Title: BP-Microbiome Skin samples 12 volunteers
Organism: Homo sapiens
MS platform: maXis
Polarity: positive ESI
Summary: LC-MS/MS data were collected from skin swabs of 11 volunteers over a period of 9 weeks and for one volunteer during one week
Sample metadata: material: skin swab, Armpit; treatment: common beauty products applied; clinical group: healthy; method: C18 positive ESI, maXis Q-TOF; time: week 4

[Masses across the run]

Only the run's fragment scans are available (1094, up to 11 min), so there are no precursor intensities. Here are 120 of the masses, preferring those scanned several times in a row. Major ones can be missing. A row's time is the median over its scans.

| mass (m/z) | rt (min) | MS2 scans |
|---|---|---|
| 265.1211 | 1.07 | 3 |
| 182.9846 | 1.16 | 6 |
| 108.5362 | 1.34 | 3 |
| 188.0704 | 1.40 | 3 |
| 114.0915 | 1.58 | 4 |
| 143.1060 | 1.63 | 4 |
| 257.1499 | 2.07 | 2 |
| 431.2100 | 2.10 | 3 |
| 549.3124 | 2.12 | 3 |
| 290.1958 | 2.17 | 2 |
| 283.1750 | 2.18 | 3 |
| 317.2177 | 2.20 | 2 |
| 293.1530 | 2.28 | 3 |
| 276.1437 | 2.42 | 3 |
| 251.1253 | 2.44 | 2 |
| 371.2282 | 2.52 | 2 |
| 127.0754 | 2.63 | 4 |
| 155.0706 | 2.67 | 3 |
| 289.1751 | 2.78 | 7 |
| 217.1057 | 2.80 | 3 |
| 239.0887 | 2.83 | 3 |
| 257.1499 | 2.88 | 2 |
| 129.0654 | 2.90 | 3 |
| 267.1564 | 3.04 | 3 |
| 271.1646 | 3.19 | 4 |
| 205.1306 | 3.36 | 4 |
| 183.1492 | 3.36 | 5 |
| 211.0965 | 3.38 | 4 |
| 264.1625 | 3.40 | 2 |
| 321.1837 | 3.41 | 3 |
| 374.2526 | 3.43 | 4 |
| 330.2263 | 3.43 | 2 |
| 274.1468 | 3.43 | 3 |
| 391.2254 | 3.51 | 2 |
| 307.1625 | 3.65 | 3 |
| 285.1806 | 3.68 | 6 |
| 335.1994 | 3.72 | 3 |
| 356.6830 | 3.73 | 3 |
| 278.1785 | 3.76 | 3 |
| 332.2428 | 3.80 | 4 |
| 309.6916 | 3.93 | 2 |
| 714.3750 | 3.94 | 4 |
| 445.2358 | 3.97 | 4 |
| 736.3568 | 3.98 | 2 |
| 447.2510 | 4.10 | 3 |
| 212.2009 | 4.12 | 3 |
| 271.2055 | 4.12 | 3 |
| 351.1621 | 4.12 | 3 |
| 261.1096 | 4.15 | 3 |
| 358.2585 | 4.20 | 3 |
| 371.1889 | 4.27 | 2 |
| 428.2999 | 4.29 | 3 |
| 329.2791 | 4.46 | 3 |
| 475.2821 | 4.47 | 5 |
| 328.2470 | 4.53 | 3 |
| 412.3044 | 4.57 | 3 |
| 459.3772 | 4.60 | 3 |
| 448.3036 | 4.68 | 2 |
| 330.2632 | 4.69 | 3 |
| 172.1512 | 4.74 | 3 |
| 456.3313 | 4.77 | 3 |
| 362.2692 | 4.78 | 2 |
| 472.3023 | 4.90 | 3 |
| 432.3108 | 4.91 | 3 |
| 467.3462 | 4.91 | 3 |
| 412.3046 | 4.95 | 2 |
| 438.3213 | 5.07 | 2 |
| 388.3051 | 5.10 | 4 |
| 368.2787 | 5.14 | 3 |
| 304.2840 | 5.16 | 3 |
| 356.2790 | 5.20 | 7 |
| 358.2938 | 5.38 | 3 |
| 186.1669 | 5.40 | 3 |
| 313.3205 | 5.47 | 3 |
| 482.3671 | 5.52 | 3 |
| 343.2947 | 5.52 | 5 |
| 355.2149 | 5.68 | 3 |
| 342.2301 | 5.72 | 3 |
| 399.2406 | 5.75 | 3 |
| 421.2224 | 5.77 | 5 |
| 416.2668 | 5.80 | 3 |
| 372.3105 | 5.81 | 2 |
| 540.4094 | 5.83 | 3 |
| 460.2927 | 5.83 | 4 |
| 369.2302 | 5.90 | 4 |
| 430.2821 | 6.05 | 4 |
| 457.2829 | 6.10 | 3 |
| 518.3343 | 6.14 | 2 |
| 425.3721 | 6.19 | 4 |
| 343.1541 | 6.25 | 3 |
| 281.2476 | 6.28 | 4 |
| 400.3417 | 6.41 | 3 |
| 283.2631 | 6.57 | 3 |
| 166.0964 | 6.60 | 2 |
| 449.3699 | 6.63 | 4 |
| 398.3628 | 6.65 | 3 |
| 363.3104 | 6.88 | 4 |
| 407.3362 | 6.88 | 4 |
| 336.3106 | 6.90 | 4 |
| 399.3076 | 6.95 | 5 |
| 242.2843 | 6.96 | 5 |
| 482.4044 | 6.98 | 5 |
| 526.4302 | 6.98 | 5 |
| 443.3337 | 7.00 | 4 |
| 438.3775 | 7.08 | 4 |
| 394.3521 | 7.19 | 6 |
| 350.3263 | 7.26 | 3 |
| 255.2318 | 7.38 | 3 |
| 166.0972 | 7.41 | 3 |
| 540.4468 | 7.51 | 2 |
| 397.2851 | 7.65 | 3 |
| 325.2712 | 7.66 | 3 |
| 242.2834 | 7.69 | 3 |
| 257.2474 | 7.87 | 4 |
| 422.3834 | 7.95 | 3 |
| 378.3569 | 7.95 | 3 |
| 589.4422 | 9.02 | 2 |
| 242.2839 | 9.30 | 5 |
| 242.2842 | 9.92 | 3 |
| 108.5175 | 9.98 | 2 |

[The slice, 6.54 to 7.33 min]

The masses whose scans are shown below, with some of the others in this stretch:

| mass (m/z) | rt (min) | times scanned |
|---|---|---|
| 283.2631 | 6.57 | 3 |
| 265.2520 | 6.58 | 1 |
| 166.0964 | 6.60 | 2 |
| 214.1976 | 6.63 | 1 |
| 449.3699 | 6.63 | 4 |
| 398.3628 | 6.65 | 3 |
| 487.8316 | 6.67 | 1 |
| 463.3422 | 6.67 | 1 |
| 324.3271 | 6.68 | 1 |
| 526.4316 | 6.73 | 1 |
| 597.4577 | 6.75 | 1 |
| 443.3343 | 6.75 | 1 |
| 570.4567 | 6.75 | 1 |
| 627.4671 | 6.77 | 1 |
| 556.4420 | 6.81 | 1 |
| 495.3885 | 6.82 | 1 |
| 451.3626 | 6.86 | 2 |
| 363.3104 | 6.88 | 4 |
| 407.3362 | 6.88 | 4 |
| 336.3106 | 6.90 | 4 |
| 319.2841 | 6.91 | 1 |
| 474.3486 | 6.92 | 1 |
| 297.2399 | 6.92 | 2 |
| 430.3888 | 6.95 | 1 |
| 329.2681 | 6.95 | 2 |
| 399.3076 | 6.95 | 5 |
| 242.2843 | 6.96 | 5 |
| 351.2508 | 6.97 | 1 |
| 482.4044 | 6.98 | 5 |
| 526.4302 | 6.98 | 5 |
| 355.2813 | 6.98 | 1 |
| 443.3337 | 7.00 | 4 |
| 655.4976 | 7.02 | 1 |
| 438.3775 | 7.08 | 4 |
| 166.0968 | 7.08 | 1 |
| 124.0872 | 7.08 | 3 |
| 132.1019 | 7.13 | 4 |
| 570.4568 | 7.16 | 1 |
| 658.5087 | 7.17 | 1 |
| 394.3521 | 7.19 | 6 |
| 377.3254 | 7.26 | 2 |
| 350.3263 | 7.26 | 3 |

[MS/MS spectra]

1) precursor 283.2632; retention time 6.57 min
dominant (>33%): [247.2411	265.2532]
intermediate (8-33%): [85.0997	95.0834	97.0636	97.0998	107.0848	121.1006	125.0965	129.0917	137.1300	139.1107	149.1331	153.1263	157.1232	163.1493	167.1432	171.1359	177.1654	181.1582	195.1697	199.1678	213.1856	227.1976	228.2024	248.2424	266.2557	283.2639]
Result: Ion formula C18H35O2+; adduct and structure open. Estimated probability 0.99.
Annotated peaks:
- 85.0997: C6H13+ loss of C12H22O2
- 97.0636: C6H9O+ loss of C12H26O
- 97.0998: C7H13+ loss of C11H22O2
- 107.0848: C8H11+
- 121.1006: C9H13+
- 125.0965: C8H13O+ loss of C10H22O
- 129.0917: C7H13O2+ loss of C11H22
- 139.1107: C9H15O+ loss of C9H20O
- 149.1331: C11H17+
- 153.1263: C10H17O+ loss of C8H18O
- 157.1232: C9H17O2+ loss of C9H18
- 167.1432: C11H19O+ loss of C7H16O
- 181.1582: C12H21O+ loss of C6H14O
- 199.1678: C12H23O2+ loss of C6H12
- 213.1856: C13H25O2+ loss of C5H10
- 247.2411: C18H31+ loss of 2 H2O
- 265.2532: C18H33O+ loss of H2O
- 283.2639: precursor

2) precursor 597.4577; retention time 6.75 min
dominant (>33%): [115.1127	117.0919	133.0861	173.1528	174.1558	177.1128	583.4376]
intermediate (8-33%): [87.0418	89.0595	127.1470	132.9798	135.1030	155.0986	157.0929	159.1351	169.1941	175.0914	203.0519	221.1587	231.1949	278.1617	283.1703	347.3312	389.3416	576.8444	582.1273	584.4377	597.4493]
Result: Ion formula probably C31H65O10+. Estimated probability 0.56.
Annotated peaks:
- 89.0595: C4H9O2+
- 115.1127: C7H15O+
- 117.0919: C6H13O2+
- 127.1470: C9H19+
- 133.0861: C6H13O3+
- 169.1941: C12H25+
- 173.1528: C10H21O2+
- 177.1128: C8H17O4+
- 231.1949: C13H27O3+
- 283.1703: C19H23O2+
- 583.4376: C30H63O10+ loss of CH2
Ranked candidates for C31H64O10 [M+H]+:
- CCCCCCCCCCCCCOCCOCCOCCOCCOCCOCCOCCOCCOCCO, p=0.13
- CCCCOC(C)COC(C)COC(C)COC(C)COC(C)COC(C)COC(C)COC(C)COC(C)CO, p=0.08
- CCCCOCC(C)OCC(C)OCC(C)OCC(C)OCC(C)OCC(C)OCC(C)OCC(C)OCC(C)O, p=0.03
- other, p=0.76

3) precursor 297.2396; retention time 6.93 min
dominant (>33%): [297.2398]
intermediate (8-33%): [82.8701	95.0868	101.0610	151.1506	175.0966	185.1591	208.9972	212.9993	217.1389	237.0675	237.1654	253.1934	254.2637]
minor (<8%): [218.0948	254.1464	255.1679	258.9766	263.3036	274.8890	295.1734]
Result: Ion formula probably C18H33O3+. A better scan would help confirm this.

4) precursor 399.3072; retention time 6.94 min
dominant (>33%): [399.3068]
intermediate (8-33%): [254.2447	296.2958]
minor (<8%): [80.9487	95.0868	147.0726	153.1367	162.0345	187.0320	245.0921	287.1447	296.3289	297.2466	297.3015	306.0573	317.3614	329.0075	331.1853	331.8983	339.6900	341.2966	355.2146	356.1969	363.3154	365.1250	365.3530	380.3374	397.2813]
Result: Ion formula probably C21H44NaO5+. Another ion of the same compound would help confirm this.

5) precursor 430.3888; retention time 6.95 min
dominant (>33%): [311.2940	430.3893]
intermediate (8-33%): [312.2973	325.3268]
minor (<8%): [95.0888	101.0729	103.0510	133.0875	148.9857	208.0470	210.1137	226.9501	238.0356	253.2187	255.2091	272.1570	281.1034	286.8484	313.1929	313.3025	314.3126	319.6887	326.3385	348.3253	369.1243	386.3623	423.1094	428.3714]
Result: [M]+ of C25H52NO4; a weak lead is bis(2-hydroxyethyl)-methyl-(2-octadecanoyloxyethyl)azanium, CCCCCCCCCCCCCCCCCC(=O)OCC[N+](C)(CCO)CCO or something close to it. A better scan would help confirm this. Estimated probability 0.56.
Annotated peaks:
- 311.2940: C20H39O2+ loss of C5H13NO2
- 326.3385: C21H44NO+ loss of C4H8O3
- 430.3893: precursor

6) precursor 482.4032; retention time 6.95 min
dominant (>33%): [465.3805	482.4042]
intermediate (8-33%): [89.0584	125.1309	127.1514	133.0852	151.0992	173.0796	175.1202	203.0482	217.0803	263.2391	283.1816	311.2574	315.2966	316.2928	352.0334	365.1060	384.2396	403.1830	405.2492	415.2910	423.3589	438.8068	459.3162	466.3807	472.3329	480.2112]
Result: Ion formula C25H56NO7+; adduct and structure open. A better scan would help confirm this. Some main peaks are unassigned, so the spectrum may be mixed.

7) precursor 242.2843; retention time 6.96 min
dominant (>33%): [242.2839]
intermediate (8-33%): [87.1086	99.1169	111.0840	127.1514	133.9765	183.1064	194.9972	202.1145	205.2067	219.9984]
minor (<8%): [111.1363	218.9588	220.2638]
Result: Ion formula probably C16H36N+.

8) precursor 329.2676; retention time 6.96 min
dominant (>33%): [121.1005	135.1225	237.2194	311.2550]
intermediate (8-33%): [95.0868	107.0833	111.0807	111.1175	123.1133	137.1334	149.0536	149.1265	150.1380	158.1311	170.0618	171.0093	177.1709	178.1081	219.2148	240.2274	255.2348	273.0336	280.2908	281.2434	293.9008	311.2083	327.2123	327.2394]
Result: Probably MG 16:1, C19H36O4, as [M+H]+. Some main peaks are unassigned, so the spectrum may be mixed.

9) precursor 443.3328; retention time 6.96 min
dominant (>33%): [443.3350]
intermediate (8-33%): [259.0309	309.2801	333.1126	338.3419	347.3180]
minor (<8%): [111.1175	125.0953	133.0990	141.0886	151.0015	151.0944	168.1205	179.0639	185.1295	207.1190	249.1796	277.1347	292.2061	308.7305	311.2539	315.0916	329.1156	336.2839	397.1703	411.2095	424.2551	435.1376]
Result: Ion formula C23H48NaO6+; adduct and structure open. Another ion of the same compound would help confirm this.

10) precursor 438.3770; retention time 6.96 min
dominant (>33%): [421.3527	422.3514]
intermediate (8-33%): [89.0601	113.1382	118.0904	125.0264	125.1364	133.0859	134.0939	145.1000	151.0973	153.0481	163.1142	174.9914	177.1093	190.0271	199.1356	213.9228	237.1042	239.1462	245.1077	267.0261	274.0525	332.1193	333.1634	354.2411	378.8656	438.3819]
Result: Ion formula C23H52NO6+; adduct and structure open. A better scan would help confirm this. Some main peaks are unassigned, so the spectrum may be mixed.

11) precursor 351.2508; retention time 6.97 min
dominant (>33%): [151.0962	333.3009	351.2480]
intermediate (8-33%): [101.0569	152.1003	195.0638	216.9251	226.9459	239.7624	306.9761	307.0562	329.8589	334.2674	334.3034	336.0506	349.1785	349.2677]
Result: Appears at about the same time as scan 8, and together they fit one molecule, C19H36O4, as [M+H]+ there and [M+Na]+ here. So this ion is probably C19H36NaO4+.

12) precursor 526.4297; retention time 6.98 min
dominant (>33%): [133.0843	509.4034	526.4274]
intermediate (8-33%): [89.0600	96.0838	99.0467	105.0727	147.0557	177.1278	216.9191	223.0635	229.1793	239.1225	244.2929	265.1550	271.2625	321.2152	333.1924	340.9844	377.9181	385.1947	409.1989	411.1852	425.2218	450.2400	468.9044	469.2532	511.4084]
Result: Ion formula probably C27H60NO8+. A better scan would help confirm this. Some main peaks are unassigned, so the spectrum may be mixed.

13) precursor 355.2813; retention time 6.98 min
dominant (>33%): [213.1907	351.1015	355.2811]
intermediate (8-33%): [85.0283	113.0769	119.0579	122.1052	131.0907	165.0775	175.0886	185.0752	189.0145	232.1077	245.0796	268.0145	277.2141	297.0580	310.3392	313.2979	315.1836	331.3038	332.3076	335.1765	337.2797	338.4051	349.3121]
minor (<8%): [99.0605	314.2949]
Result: Ion formula probably C21H39O4+. A better scan would help confirm this. Some main peaks are unassigned, so the spectrum may be mixed.

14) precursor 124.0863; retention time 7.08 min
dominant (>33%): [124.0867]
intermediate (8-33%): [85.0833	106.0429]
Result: Ion formula probably C6H10N3+. A better scan would help confirm this.

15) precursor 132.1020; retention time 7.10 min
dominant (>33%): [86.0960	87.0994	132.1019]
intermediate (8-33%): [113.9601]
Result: Likely formula C6H13NO2 ([M+H]+, ion C6H14NO2+). Estimated probability 1.00. Class: Carboxylic acids and derivatives.
Annotated peaks:
- 86.0960: C5H12N+ loss of CH2O2
- 132.1019: precursor
Ranked candidates for C6H13NO2 [M+H]+:
- Leucine, CC(C)CC(N)C(=O)O, p=0.31
- Isoleucine, CCC(C)C(N)C(=O)O, p=0.07
- other, p=0.62

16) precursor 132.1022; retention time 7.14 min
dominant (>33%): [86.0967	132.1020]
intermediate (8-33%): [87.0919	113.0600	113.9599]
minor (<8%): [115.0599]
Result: Likely formula C6H13NO2 ([M+H]+, ion C6H14NO2+). Estimated probability 0.96.
Annotated peaks:
- 86.0967: C5H12N+ loss of CH2O2
- 132.1020: precursor
Ranked candidates for C6H13NO2 [M+H]+:
- Isoleucine, CCC(C)C(N)C(=O)O, p=0.26
- Leucine, CC(C)CC(N)C(=O)O, p=0.04
- other, p=0.70

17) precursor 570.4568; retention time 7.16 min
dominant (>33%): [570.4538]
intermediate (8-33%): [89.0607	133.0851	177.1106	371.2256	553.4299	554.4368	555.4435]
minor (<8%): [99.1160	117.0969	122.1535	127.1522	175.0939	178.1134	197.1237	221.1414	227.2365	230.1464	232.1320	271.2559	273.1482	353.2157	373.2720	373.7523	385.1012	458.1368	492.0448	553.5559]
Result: Ion formula C29H64NO9+; adduct and structure open. A better scan would help confirm this.

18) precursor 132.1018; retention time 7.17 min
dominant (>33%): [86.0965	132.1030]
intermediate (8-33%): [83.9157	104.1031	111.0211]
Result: Likely formula C6H13NO2 ([M+H]+, ion C6H14NO2+). Estimated probability 0.92. Class: Carboxylic acids and derivatives.
Annotated peaks:
- 86.0965: C5H12N+ loss of CH2O2
- 132.1030: precursor
Ranked candidates for C6H13NO2 [M+H]+:
- Isoleucine, CCC(C)C(N)C(=O)O, p=0.26
- Leucine, CC(C)CC(N)C(=O)O, p=0.04
- other, p=0.70

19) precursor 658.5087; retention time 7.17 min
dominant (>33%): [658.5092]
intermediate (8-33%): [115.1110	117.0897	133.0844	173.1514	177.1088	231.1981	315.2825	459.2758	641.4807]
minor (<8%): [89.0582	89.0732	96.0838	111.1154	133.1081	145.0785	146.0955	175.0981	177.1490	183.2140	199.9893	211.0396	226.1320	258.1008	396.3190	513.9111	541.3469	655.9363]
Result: Ion formula probably C33H72NO11+.

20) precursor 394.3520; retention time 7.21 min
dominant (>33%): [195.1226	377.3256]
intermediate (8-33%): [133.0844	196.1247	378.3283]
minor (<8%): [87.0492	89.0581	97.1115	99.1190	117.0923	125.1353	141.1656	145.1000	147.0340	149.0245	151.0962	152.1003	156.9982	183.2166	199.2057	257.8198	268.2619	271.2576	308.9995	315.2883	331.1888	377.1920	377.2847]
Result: Likely formula C21H44O5 ([M+NH4]+, ion C21H48NO5+). Estimated probability 0.87. Class: Organooxygen compounds.
Annotated peaks:
- 151.0962: C6H15O4+
- 195.1226: C8H19O5+ loss of C13H29N
- 377.3256: C21H45O5+ loss of NH3
Ranked candidates for C21H44O5 [M+NH4]+:
- 2-[2-[2-(2-tridecoxyethoxy)ethoxy]ethoxy]ethanol, CCCCCCCCCCCCCOCCOCCOCCOCCO, p=0.24
- 2-[2-[2-[2-(11-methyldodecoxy)ethoxy]ethoxy]ethoxy]ethanol, CC(C)CCCCCCCCCCOCCOCCOCCOCCO, p=0.03
- other, p=0.73

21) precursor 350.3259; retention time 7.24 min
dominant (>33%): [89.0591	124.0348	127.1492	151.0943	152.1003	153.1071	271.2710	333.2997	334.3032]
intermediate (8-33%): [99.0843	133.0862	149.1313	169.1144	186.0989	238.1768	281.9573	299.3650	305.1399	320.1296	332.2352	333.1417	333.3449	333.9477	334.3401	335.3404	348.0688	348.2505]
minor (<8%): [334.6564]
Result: [M+NH4]+ of C19H40O4; a weak lead is 2-[2-(2-tridecoxyethoxy)ethoxy]ethanol, CCCCCCCCCCCCCOCCOCCOCCO or something close to it. Some main peaks are unassigned, so the spectrum may be mixed.

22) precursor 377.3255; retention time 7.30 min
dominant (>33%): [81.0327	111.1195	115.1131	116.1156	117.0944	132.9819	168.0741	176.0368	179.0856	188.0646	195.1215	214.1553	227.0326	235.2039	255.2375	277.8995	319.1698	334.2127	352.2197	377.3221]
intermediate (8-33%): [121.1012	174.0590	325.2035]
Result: Comes out with scan 20, and the two masses fit one molecule, C21H44O5, as [M+NH4]+ there and [M+H]+ here. So this ion is probably C21H45O5+.

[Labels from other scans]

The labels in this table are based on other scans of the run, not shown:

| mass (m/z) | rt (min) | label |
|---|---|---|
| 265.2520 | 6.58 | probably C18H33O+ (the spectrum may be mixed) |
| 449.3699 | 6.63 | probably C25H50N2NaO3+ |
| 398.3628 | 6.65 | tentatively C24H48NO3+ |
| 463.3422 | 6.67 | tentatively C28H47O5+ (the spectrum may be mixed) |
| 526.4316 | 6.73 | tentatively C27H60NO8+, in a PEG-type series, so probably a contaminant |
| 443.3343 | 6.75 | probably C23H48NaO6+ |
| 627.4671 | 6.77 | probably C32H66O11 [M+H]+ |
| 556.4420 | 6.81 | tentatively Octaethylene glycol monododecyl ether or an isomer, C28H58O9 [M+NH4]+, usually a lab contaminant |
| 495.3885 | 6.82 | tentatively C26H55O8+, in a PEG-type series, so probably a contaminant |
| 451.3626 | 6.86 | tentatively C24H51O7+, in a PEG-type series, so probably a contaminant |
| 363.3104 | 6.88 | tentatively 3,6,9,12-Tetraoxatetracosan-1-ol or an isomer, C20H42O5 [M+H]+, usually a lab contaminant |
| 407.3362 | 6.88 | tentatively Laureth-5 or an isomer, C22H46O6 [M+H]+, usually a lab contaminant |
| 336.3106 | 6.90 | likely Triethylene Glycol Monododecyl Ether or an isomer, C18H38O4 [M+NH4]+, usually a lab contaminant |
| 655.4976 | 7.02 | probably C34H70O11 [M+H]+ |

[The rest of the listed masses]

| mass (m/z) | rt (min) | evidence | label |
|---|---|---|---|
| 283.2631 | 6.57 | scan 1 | C18H35O2+ |
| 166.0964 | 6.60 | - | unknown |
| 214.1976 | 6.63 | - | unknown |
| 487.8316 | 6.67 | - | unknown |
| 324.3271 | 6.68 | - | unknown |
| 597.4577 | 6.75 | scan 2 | tentatively C31H65O10+ |
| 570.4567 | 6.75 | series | likely an ethoxylated polymer, one of a series with steps of C2H4O |
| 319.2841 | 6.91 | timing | probably [M+H]+ of the molecule that gives 336.3106 (likely Triethylene Glycol Monododecyl Ether or an isomer), usually a lab contaminant |
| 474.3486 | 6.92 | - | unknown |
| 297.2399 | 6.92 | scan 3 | tentatively C18H33O3+ |
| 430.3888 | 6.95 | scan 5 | tentatively bis(2-hydroxyethyl)-methyl-(2-octadecanoyloxyethyl)azanium or an isomer, C25H52NO4 [M]+, usually a lab contaminant |
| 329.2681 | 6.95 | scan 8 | likely MG 16:1, C19H36O4 [M+H]+ (the spectrum may be mixed) |
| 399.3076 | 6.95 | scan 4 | tentatively C21H44NaO5+ |
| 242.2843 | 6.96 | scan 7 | tentatively C16H36N+ |
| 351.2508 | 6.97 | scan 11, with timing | probably [M+Na]+ of the molecule that gives 329.2681 (likely MG 16:1) |
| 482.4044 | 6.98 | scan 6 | probably C25H56NO7+ (the spectrum may be mixed), in a PEG-type series, so probably a contaminant |
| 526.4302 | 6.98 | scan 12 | tentatively C27H60NO8+ (the spectrum may be mixed), in a PEG-type series, so probably a contaminant |
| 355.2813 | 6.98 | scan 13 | tentatively C21H39O4+ (the spectrum may be mixed) |
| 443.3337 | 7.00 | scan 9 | probably C23H48NaO6+ |
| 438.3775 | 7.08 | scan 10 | probably C23H52NO6+ (the spectrum may be mixed), in a PEG-type series, so probably a contaminant |
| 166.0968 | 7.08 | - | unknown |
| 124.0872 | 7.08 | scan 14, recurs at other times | tentatively C6H10N3+ (perhaps background, or a peak's tail) |
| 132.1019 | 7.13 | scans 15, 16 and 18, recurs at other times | probably C6H13NO2 [M+H]+ (perhaps background, or a peak's tail) |
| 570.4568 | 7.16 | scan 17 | probably C29H64NO9+, in a PEG-type series, so probably a contaminant |
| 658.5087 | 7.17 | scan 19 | tentatively C33H72NO11+ |
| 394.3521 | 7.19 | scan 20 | probably C21H44O5 [M+NH4]+, in a PEG-type series, so probably a contaminant |
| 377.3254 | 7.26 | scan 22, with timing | probably [M+H]+ of the molecule that gives 394.3521 (C21H44O5), in a PEG-type series, so probably a contaminant |
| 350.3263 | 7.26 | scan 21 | tentatively 2-[2-(2-tridecoxyethoxy)ethoxy]ethanol or an isomer, C19H40O4 [M+NH4]+ (the spectrum may be mixed), usually a lab contaminant |

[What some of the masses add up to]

- At 6.90 min, 2 masses probably come from one molecule, likely Triethylene Glycol Monododecyl Ether or an isomer (C18H38O4), usually a lab contaminant: 336.3106 [M+NH4]+ and 319.2841 [M+H]+.
- At 6.95 min, 2 masses probably come from one molecule, likely MG 16:1 (C19H36O4): 329.2681 [M+H]+ and 351.2508 [M+Na]+.
- At 7.19 min, 2 masses probably come from one molecule, C21H44O5, in a PEG-type series, so probably a contaminant: 394.3521 [M+NH4]+ and 377.3254 [M+H]+.